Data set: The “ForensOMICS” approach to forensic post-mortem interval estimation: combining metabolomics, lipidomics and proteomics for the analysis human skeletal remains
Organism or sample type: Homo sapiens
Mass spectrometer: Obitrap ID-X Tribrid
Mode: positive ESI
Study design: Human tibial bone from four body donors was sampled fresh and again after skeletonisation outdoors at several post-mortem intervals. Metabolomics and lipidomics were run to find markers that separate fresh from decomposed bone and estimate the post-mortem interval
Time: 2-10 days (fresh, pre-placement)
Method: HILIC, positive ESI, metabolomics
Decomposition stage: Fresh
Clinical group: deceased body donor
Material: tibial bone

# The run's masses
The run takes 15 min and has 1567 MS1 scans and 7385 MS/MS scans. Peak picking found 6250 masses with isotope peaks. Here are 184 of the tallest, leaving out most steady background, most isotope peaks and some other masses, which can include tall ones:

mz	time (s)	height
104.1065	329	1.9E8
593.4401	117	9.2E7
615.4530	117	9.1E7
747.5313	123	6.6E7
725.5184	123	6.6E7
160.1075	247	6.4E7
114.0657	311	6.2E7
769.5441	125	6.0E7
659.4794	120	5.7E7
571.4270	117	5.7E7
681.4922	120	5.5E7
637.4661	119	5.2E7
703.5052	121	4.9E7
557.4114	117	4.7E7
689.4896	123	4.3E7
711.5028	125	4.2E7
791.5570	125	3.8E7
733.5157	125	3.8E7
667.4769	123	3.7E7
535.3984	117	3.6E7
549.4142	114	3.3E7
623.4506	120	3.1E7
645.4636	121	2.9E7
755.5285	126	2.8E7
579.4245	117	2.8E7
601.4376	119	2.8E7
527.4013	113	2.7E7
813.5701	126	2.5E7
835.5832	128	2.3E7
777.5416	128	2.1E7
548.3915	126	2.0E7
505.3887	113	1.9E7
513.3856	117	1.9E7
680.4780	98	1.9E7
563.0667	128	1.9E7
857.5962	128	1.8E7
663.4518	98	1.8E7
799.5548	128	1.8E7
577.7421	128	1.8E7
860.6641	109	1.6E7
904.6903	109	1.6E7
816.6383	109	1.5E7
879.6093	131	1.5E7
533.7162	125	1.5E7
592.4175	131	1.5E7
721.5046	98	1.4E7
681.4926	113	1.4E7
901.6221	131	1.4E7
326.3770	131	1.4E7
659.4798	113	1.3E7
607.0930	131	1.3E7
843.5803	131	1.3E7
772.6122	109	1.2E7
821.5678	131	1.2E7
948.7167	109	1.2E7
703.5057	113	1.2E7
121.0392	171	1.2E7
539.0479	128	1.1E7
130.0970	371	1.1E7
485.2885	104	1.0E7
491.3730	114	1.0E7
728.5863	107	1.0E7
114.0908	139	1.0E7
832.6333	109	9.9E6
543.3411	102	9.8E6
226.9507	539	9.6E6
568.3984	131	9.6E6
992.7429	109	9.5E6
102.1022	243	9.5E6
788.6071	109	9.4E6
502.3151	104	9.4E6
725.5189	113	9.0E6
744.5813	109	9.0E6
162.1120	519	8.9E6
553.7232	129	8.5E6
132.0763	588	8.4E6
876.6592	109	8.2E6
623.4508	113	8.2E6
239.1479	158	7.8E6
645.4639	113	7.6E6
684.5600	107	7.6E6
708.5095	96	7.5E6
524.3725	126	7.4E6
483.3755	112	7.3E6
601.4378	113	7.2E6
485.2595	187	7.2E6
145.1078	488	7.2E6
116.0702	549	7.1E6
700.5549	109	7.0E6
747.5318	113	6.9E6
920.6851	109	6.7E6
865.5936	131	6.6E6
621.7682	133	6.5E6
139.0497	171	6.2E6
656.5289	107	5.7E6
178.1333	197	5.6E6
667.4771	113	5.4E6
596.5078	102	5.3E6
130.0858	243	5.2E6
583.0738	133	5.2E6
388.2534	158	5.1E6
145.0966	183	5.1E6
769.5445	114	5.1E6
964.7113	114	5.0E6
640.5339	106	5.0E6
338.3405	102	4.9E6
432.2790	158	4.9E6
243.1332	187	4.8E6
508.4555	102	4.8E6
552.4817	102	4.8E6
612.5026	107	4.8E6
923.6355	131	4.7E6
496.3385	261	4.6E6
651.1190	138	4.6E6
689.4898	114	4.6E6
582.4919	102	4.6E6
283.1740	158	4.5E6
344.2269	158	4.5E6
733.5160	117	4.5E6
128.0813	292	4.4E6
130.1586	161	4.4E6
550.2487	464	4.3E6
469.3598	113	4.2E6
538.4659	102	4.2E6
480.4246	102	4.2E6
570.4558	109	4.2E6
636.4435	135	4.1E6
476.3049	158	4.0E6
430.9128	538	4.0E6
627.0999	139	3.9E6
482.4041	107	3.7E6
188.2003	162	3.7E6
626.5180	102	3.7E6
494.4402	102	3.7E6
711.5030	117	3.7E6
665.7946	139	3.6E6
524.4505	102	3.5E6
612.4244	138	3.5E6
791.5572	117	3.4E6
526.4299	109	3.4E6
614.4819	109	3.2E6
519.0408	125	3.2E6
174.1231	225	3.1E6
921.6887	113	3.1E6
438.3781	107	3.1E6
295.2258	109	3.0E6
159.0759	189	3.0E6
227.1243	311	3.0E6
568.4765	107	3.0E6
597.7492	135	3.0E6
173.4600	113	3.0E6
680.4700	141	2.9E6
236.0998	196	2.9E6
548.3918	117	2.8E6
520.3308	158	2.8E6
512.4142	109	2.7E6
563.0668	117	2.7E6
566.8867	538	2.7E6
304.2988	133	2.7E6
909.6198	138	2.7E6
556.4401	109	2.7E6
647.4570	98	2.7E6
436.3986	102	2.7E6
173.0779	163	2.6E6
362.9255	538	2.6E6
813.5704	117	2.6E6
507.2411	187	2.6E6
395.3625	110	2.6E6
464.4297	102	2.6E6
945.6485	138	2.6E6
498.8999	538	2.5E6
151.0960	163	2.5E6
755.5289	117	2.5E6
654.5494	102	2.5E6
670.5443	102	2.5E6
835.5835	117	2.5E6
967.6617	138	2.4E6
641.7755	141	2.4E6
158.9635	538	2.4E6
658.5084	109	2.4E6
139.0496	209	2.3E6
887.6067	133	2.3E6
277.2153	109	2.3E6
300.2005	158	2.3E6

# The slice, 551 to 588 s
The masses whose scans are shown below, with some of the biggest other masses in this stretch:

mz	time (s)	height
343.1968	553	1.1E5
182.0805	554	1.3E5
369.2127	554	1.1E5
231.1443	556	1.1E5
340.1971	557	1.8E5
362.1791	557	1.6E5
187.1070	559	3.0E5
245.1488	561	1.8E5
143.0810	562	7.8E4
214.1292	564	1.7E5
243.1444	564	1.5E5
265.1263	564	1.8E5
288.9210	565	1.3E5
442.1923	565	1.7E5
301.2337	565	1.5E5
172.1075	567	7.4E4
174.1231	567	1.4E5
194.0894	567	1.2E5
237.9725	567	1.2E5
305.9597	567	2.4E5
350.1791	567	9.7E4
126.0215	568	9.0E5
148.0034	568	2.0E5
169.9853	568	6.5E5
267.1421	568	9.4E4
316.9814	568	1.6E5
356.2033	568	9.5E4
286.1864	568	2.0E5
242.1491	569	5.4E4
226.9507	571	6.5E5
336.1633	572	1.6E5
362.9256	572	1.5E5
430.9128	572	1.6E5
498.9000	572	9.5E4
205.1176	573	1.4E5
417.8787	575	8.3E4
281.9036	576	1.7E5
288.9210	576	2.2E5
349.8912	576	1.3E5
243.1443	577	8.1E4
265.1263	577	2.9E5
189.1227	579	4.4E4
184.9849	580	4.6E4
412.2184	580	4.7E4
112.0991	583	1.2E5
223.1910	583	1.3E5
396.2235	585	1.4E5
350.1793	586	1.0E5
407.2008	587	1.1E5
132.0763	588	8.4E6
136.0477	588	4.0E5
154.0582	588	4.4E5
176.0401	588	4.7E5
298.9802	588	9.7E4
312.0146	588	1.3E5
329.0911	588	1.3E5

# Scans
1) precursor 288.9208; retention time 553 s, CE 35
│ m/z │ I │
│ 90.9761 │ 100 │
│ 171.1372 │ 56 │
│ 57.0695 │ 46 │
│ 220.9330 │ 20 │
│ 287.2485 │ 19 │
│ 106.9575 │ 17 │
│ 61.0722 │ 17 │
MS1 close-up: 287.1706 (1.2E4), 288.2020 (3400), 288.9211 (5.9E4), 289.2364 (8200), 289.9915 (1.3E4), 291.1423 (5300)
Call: No formula scored well. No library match.

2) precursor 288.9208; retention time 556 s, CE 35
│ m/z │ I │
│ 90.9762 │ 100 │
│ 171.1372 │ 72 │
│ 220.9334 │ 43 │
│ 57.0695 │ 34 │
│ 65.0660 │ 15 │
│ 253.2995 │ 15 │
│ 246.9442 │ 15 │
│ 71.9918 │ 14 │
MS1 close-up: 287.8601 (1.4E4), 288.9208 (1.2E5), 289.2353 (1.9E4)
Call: No formula scored well. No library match.

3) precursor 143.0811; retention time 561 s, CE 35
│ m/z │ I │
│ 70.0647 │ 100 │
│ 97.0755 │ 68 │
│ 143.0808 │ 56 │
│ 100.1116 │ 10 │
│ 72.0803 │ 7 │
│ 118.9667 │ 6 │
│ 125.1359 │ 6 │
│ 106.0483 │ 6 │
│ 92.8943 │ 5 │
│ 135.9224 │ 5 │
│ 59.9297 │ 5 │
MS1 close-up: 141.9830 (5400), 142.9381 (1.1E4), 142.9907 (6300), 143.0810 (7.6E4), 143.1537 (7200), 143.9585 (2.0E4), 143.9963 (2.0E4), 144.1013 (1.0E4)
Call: Composition C6H11N2O2+; not identified further. Estimated probability 1.00.
Assigned peaks:
  143.0808 C6H11N2O2+ precursor
  97.0755 C5H9N2+ (loss of CH2O2)
  72.0803 C4H10N+ (loss of C2HNO2)
  70.0647 C4H8N+ (loss of C2H3NO2)

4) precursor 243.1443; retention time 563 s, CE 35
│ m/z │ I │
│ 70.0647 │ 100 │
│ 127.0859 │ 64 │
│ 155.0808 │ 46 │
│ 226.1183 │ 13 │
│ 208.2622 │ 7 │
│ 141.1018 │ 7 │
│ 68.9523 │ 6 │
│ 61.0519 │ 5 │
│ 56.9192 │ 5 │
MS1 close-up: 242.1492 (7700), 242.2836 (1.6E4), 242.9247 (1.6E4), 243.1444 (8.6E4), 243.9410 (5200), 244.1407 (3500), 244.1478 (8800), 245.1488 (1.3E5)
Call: C10H19N4O3+; most likely C10H18N4O3 as [M+H]+. No structure assigned. Estimated probability 0.99.
Chance of each structure for C10H18N4O3 [M+H]+:
  CC(NC(=O)C1CCCN1C(=O)CN)C(N)=O (in silico) (0.23)
  none of these (0.77)
Assigned peaks:
  226.1183 C10H16N3O3+ (loss of NH3)
  155.0808 C7H11N2O2+ (loss of C3H8N2O)
  141.1018 C7H13N2O+
  127.0859 C6H11N2O+
  70.0647 C4H8N+

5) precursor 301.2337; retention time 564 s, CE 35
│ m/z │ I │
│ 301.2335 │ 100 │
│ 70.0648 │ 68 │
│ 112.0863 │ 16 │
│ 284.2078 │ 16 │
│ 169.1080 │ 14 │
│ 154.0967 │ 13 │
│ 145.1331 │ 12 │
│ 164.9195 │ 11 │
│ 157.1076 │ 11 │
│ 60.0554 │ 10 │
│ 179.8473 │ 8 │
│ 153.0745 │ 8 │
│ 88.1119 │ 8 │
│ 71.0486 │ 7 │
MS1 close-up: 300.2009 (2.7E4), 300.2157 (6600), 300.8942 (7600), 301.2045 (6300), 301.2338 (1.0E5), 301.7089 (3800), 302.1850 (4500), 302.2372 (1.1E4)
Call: C13H29N6O2+; most likely C13H28N6O2 as [M+H]+. No structure assigned. Estimated probability 0.99. Likely class: Carboxylic acids and derivatives.
Chance of each structure for C13H28N6O2 [M+H]+:
  CC(C)CCNC(=O)CNC(=O)C(N)CCCN=C(N)N (in silico) (0.09)
  CCC(C)CNC(=O)CNC(=O)C(N)CCCN=C(N)N (in silico) (0.08)
  none of these (0.83)
Assigned peaks:
  301.2335 C13H29N6O2+ precursor
  169.1080 C7H13N4O+
  157.1076 C6H13N4O+
  154.0967 C7H12N3O+
  145.1331 C7H17N2O+
  112.0863 C5H10N3+
  88.1119 C5H14N+
  71.0486 C4H7O+
  70.0648 C4H8N+

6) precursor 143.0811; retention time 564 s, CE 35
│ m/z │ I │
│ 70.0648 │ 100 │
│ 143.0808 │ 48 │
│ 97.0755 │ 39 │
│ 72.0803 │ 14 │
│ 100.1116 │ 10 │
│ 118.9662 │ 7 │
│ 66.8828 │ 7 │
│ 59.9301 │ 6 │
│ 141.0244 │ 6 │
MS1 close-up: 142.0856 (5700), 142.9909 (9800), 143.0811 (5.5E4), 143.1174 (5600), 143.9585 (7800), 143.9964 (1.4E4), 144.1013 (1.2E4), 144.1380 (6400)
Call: Composition C6H11N2O2+; not identified further. Estimated probability 1.00.
Assigned peaks:
  143.0808 C6H11N2O2+ precursor
  97.0755 C5H9N2+ (loss of CH2O2)
  72.0803 C4H10N+ (loss of C2HNO2)
  70.0648 C4H8N+ (loss of C2H3NO2)

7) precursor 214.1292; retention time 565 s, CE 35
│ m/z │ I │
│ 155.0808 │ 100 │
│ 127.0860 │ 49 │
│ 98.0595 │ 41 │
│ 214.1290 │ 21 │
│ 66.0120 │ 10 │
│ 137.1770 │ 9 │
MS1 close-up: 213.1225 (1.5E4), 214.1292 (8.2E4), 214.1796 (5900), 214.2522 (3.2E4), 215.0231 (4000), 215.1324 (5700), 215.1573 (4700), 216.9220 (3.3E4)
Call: C8H16N5O2+; most likely C8H15N5O2 as [M+H]+. No structure assigned. Estimated probability 0.96.
Chance of each structure for C8H15N5O2 [M+H]+:
  2-[3-[(2S)-3,6-dioxopiperazin-2-yl]propyl]guanidine, NC(N)=NCCCC1NC(=O)CNC1=O (0.47)
  none of these (0.53)
Assigned peaks:
  214.1290 C8H16N5O2+ precursor
  155.0808 C7H11N2O2+ (loss of CH5N3)
  127.0860 C6H11N2O+ (loss of C2H5N3O)
  98.0595 C5H8NO+

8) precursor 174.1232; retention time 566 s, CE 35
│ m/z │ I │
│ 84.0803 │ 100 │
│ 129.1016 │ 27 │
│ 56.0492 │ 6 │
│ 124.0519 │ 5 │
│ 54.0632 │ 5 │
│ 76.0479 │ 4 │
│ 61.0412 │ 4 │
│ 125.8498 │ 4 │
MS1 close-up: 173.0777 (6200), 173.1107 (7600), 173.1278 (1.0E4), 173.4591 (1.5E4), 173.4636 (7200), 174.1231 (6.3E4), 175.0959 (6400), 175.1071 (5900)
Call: C7H16N3O2+; most likely C7H15N3O2 as [M+H]+. No structure assigned. Estimated probability 0.96.
Assigned peaks:
  129.1016 C6H13N2O+ (loss of CH3NO)
  84.0803 C5H10N+ (loss of C2H6N2O2)
  56.0492 C3H6N+

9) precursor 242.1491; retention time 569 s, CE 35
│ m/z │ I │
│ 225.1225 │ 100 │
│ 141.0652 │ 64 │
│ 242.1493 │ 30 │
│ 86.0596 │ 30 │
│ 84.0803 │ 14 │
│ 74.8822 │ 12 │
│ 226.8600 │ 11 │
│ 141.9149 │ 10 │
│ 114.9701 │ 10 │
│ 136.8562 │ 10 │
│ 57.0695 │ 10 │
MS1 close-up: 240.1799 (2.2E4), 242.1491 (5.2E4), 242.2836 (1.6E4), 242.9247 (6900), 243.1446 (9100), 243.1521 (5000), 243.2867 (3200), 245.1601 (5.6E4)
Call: Ion formula probably C11H20N3O3+. Estimated probability 0.85.
Assigned peaks:
  242.1493 C11H20N3O3+ precursor
  225.1225 C11H17N2O3+ (loss of NH3)
  141.0652 C6H9N2O2+
  86.0596 C4H8NO+
  84.0803 C5H10N+
  57.0695 C4H9+

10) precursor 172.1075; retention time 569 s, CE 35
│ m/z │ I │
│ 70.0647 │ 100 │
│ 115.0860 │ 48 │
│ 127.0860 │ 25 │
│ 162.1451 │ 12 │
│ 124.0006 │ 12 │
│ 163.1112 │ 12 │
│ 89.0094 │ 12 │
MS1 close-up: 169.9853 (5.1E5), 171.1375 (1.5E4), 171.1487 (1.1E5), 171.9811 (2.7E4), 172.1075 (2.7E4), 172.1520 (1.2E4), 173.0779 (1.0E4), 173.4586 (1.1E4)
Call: C7H14N3O2+; most likely C7H13N3O2 as [M+H]+. No structure assigned. Estimated probability 0.97.
Chance of each structure for C7H13N3O2 [M+H]+:
  1-(2-aminoacetyl)pyrrolidine-2-carboxamide, NCC(=O)N1CCCC1C(N)=O (0.25)
  N-(2-aminoacetyl)pyrrolidine-2-carboxamide, NCC(=O)NC(=O)C1CCCN1 (0.03)
  none of these (0.72)
Assigned peaks:
  127.0860 C6H11N2O+ (loss of CH3NO)
  115.0860 C5H11N2O+ (loss of C2H3NO)
  70.0647 C4H8N+

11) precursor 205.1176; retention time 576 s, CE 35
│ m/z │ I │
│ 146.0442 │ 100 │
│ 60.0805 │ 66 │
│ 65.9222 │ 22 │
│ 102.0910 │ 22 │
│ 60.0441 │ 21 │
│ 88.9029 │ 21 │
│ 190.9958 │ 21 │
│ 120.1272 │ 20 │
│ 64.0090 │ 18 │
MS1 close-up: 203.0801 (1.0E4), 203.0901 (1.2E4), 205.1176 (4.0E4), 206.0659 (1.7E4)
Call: Composition C8H17N2O4+; not identified further. Estimated probability 0.93.
Chance of each structure for C8H17N2O4 [M]+:
  C[N+](C)(C)CC(=O)NC(CO)C(=O)O (0.20)
  none of these (0.80)
Assigned peaks:
  146.0442 C5H8NO4+ (loss of C3H9N)
  102.0910 C5H12NO+
  60.0805 C3H10N+
  60.0441 C2H6NO+

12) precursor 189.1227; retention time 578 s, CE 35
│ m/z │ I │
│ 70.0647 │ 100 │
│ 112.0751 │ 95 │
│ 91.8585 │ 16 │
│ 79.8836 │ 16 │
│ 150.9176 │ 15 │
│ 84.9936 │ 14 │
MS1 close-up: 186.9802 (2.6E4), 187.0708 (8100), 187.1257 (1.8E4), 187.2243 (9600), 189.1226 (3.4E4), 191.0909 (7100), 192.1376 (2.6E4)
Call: Composition C8H17N2O3+; not identified further. Estimated probability 0.99.
Chance of each structure for C8H16N2O3 [M+H]+:
  CC(=O)NCCCC(N)CC(=O)O (0.19)
  none of these (0.81)
Assigned peaks:
  112.0751 C6H10NO+ (loss of C2H7NO2)
  70.0647 C4H8N+

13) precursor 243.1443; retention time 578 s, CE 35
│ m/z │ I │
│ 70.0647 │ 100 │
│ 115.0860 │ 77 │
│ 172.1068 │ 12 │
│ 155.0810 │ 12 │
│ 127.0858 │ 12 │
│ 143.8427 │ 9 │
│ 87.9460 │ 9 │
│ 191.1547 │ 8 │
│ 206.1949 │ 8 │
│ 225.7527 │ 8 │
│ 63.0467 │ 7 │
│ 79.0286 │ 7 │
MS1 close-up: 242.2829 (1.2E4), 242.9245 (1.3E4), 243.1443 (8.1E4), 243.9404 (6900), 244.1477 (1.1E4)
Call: C10H19N4O3+; most likely C10H18N4O3 as [M+H]+. No structure assigned. Estimated probability 0.98.
Chance of each structure for C10H18N4O3 [M+H]+:
  CC(N)C(=O)NCC(=O)N1CCCC1C(N)=O (in silico) (0.21)
  none of these (0.79)
Assigned peaks:
  172.1068 C7H14N3O2+ (loss of C3H5NO)
  155.0810 C7H11N2O2+ (loss of C3H8N2O)
  127.0858 C6H11N2O+
  115.0860 C5H11N2O+
  79.0286 C4H3N2+
  70.0647 C4H8N+

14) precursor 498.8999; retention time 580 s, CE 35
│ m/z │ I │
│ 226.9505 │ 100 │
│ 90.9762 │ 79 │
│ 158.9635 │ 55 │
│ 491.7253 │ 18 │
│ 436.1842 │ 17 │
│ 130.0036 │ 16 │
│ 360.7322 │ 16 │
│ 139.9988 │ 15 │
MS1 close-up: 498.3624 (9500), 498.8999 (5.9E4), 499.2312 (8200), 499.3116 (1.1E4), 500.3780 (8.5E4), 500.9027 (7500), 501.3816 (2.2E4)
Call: Reads as salt cluster ion. Estimated probability 0.96.

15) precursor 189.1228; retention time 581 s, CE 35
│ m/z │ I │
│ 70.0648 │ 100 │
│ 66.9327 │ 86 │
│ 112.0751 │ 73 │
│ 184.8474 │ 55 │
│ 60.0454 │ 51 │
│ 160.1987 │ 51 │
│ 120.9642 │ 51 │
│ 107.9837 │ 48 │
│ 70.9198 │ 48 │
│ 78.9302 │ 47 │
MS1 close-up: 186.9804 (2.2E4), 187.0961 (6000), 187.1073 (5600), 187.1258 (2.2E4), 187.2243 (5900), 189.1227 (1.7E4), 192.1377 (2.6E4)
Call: Composition C8H17N2O3+; not identified further. Some main peaks are unassigned, so the spectrum may be mixed.

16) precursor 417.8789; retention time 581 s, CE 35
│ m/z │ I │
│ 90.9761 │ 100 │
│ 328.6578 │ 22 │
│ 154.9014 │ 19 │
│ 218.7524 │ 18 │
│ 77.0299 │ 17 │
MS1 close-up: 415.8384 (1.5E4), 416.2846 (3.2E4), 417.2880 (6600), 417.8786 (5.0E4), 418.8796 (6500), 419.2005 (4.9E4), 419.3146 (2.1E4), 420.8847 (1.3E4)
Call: Reads as inorganic or metal-containing ion. Estimated probability 0.65.

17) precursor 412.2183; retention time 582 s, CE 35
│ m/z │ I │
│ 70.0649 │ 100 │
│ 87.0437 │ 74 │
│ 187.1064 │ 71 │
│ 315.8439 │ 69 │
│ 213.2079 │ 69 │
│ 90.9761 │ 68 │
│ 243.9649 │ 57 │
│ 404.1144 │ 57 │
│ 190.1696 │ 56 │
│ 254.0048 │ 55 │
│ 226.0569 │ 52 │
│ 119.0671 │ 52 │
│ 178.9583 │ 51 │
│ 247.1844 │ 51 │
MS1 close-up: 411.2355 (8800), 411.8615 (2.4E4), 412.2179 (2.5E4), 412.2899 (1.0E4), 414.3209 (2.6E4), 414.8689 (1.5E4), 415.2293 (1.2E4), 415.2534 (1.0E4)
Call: Ion formula probably C18H30N5O6+. This scan alone may not settle the call. Some main peaks are unassigned, so the spectrum may be mixed. The spectrum may be mixed.

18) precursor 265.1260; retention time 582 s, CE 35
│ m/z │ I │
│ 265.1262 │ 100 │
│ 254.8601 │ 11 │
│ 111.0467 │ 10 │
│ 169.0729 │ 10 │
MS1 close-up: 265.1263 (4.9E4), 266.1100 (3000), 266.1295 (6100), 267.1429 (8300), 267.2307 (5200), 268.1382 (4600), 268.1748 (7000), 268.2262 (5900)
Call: Appears at about the same time as scan 13, and together they fit one molecule, C10H18N4O3, as [M+H]+ there and [M+Na]+ here. So this ion is probably C10H18N4NaO3+.

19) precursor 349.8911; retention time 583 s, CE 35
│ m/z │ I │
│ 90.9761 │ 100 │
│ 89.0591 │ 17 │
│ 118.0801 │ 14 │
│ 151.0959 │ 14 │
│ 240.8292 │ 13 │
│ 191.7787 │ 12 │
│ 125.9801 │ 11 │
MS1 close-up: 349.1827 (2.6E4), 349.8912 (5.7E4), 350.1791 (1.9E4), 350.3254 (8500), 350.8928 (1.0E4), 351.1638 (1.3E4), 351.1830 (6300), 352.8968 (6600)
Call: No formula scored well. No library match.

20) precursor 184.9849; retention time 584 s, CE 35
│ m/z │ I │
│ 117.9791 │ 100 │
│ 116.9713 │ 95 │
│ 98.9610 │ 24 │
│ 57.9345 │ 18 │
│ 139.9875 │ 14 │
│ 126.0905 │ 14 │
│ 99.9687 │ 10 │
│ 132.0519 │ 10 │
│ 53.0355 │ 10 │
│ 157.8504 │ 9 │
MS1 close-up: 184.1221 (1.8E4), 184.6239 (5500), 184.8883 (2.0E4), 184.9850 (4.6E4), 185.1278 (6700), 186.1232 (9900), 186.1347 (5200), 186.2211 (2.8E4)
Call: Reads as inorganic or metal-containing ion. Estimated probability 0.80.

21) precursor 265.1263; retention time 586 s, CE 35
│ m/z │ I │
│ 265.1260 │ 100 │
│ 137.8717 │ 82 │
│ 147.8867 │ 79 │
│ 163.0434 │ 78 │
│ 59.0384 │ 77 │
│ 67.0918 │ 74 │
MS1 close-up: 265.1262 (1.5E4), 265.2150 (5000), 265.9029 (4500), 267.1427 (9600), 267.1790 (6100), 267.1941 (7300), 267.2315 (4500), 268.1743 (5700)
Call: Elutes with scan 13, and together they fit one molecule, C10H18N4O3, as [M+H]+ there and [M+Na]+ here. The ion is then C10H18N4NaO3+.

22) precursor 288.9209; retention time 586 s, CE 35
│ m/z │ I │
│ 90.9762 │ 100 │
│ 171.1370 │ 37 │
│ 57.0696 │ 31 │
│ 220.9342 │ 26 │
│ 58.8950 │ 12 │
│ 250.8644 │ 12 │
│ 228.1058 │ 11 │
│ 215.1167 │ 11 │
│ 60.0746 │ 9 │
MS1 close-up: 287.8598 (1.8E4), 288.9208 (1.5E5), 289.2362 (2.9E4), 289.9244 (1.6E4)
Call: No formula scored well. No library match.

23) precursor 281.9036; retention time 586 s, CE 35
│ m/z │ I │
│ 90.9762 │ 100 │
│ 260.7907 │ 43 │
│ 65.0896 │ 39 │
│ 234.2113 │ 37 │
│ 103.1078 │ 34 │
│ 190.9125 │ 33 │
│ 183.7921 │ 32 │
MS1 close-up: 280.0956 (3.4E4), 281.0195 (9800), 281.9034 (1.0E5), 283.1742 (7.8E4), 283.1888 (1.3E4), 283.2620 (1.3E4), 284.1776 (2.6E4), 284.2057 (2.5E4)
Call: Reads as inorganic or metal-containing ion. Estimated probability 0.65.

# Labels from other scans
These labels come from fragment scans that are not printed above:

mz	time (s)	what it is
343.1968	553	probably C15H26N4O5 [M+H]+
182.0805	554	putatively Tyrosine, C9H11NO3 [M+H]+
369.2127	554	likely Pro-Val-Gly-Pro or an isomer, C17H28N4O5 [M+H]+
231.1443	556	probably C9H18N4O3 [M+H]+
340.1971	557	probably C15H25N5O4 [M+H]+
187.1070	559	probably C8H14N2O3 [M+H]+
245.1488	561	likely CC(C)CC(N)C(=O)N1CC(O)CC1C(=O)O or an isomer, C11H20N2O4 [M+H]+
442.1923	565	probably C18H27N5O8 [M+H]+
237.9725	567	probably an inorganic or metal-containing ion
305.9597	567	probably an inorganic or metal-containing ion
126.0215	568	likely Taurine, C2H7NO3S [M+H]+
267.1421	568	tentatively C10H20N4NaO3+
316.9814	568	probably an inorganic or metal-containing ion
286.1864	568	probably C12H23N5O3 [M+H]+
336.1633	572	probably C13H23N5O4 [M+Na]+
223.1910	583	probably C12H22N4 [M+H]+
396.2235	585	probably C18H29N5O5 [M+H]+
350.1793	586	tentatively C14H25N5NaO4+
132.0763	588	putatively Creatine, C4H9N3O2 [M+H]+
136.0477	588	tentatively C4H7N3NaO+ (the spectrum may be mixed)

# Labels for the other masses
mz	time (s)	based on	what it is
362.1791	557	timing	probably [M+Na]+ of the molecule that gives 340.1971 (C15H25N5O4)
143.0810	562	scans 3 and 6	C6H11N2O2+
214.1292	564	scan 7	probably C8H15N5O2 [M+H]+
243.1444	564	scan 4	probably C10H18N4O3 [M+H]+
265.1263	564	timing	probably [M+Na]+ of the molecule that gives 243.1444 (C10H18N4O3)
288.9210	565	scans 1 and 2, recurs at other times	not assigned (perhaps background, or a peak's tail)
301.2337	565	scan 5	probably C13H28N6O2 [M+H]+
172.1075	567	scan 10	probably C7H13N3O2 [M+H]+
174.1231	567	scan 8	probably C7H15N3O2 [M+H]+
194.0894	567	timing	probably [M+Na]+ of the molecule that gives 172.1075 (C7H13N3O2)
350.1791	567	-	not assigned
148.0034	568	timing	probably [M+Na]+ of the molecule that gives 126.0215 (likely Taurine)
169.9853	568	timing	probably [M+2Na-H]+ of the molecule that gives 126.0215 (likely Taurine)
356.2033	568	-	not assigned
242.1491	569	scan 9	tentatively C11H20N3O3+
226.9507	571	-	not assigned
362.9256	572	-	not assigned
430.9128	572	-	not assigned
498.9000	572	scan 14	probably a salt cluster ion
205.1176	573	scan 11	C8H17N2O4+
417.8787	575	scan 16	probably an inorganic or metal-containing ion
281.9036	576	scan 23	probably an inorganic or metal-containing ion
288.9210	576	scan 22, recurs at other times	not assigned (perhaps background, or a peak's tail)
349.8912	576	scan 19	not assigned
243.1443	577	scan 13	probably C10H18N4O3 [M+H]+
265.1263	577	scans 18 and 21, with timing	probably [M+Na]+ of the molecule that gives 243.1443 (C10H18N4O3)
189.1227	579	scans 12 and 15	C8H17N2O3+
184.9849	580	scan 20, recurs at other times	probably an inorganic or metal-containing ion (perhaps background, or a peak's tail)
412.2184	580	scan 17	tentatively C18H30N5O6+ (the spectrum may be mixed)
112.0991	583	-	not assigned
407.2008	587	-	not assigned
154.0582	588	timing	probably [M+Na]+ of the molecule that gives 132.0763 (putatively Creatine)
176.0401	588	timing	probably [M+2Na-H]+ of the molecule that gives 132.0763 (putatively Creatine)
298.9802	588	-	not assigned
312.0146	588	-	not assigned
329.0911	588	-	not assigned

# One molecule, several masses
- At 557 s, 2 masses probably come from one molecule, C15H25N5O4: 340.1971 [M+H]+ and 362.1791 [M+Na]+.
- At 564 s, 2 masses probably come from one molecule, C10H18N4O3: 243.1444 [M+H]+ and 265.1263 [M+Na]+.
- At 567 s, 2 masses probably come from one molecule, C7H13N3O2: 172.1075 [M+H]+ and 194.0894 [M+Na]+.
- At 568 s, 3 masses probably come from one molecule, likely Taurine (C2H7NO3S): 126.0215 [M+H]+, 148.0034 [M+Na]+ and 169.9853 [M+2Na-H]+.
- At 577 s, 2 masses probably come from one molecule, C10H18N4O3: 243.1443 [M+H]+ and 265.1263 [M+Na]+.
- At 588 s, 3 masses probably come from one molecule, putatively Creatine (C4H9N3O2): 132.0763 [M+H]+, 154.0582 [M+Na]+ and 176.0401 [M+2Na-H]+.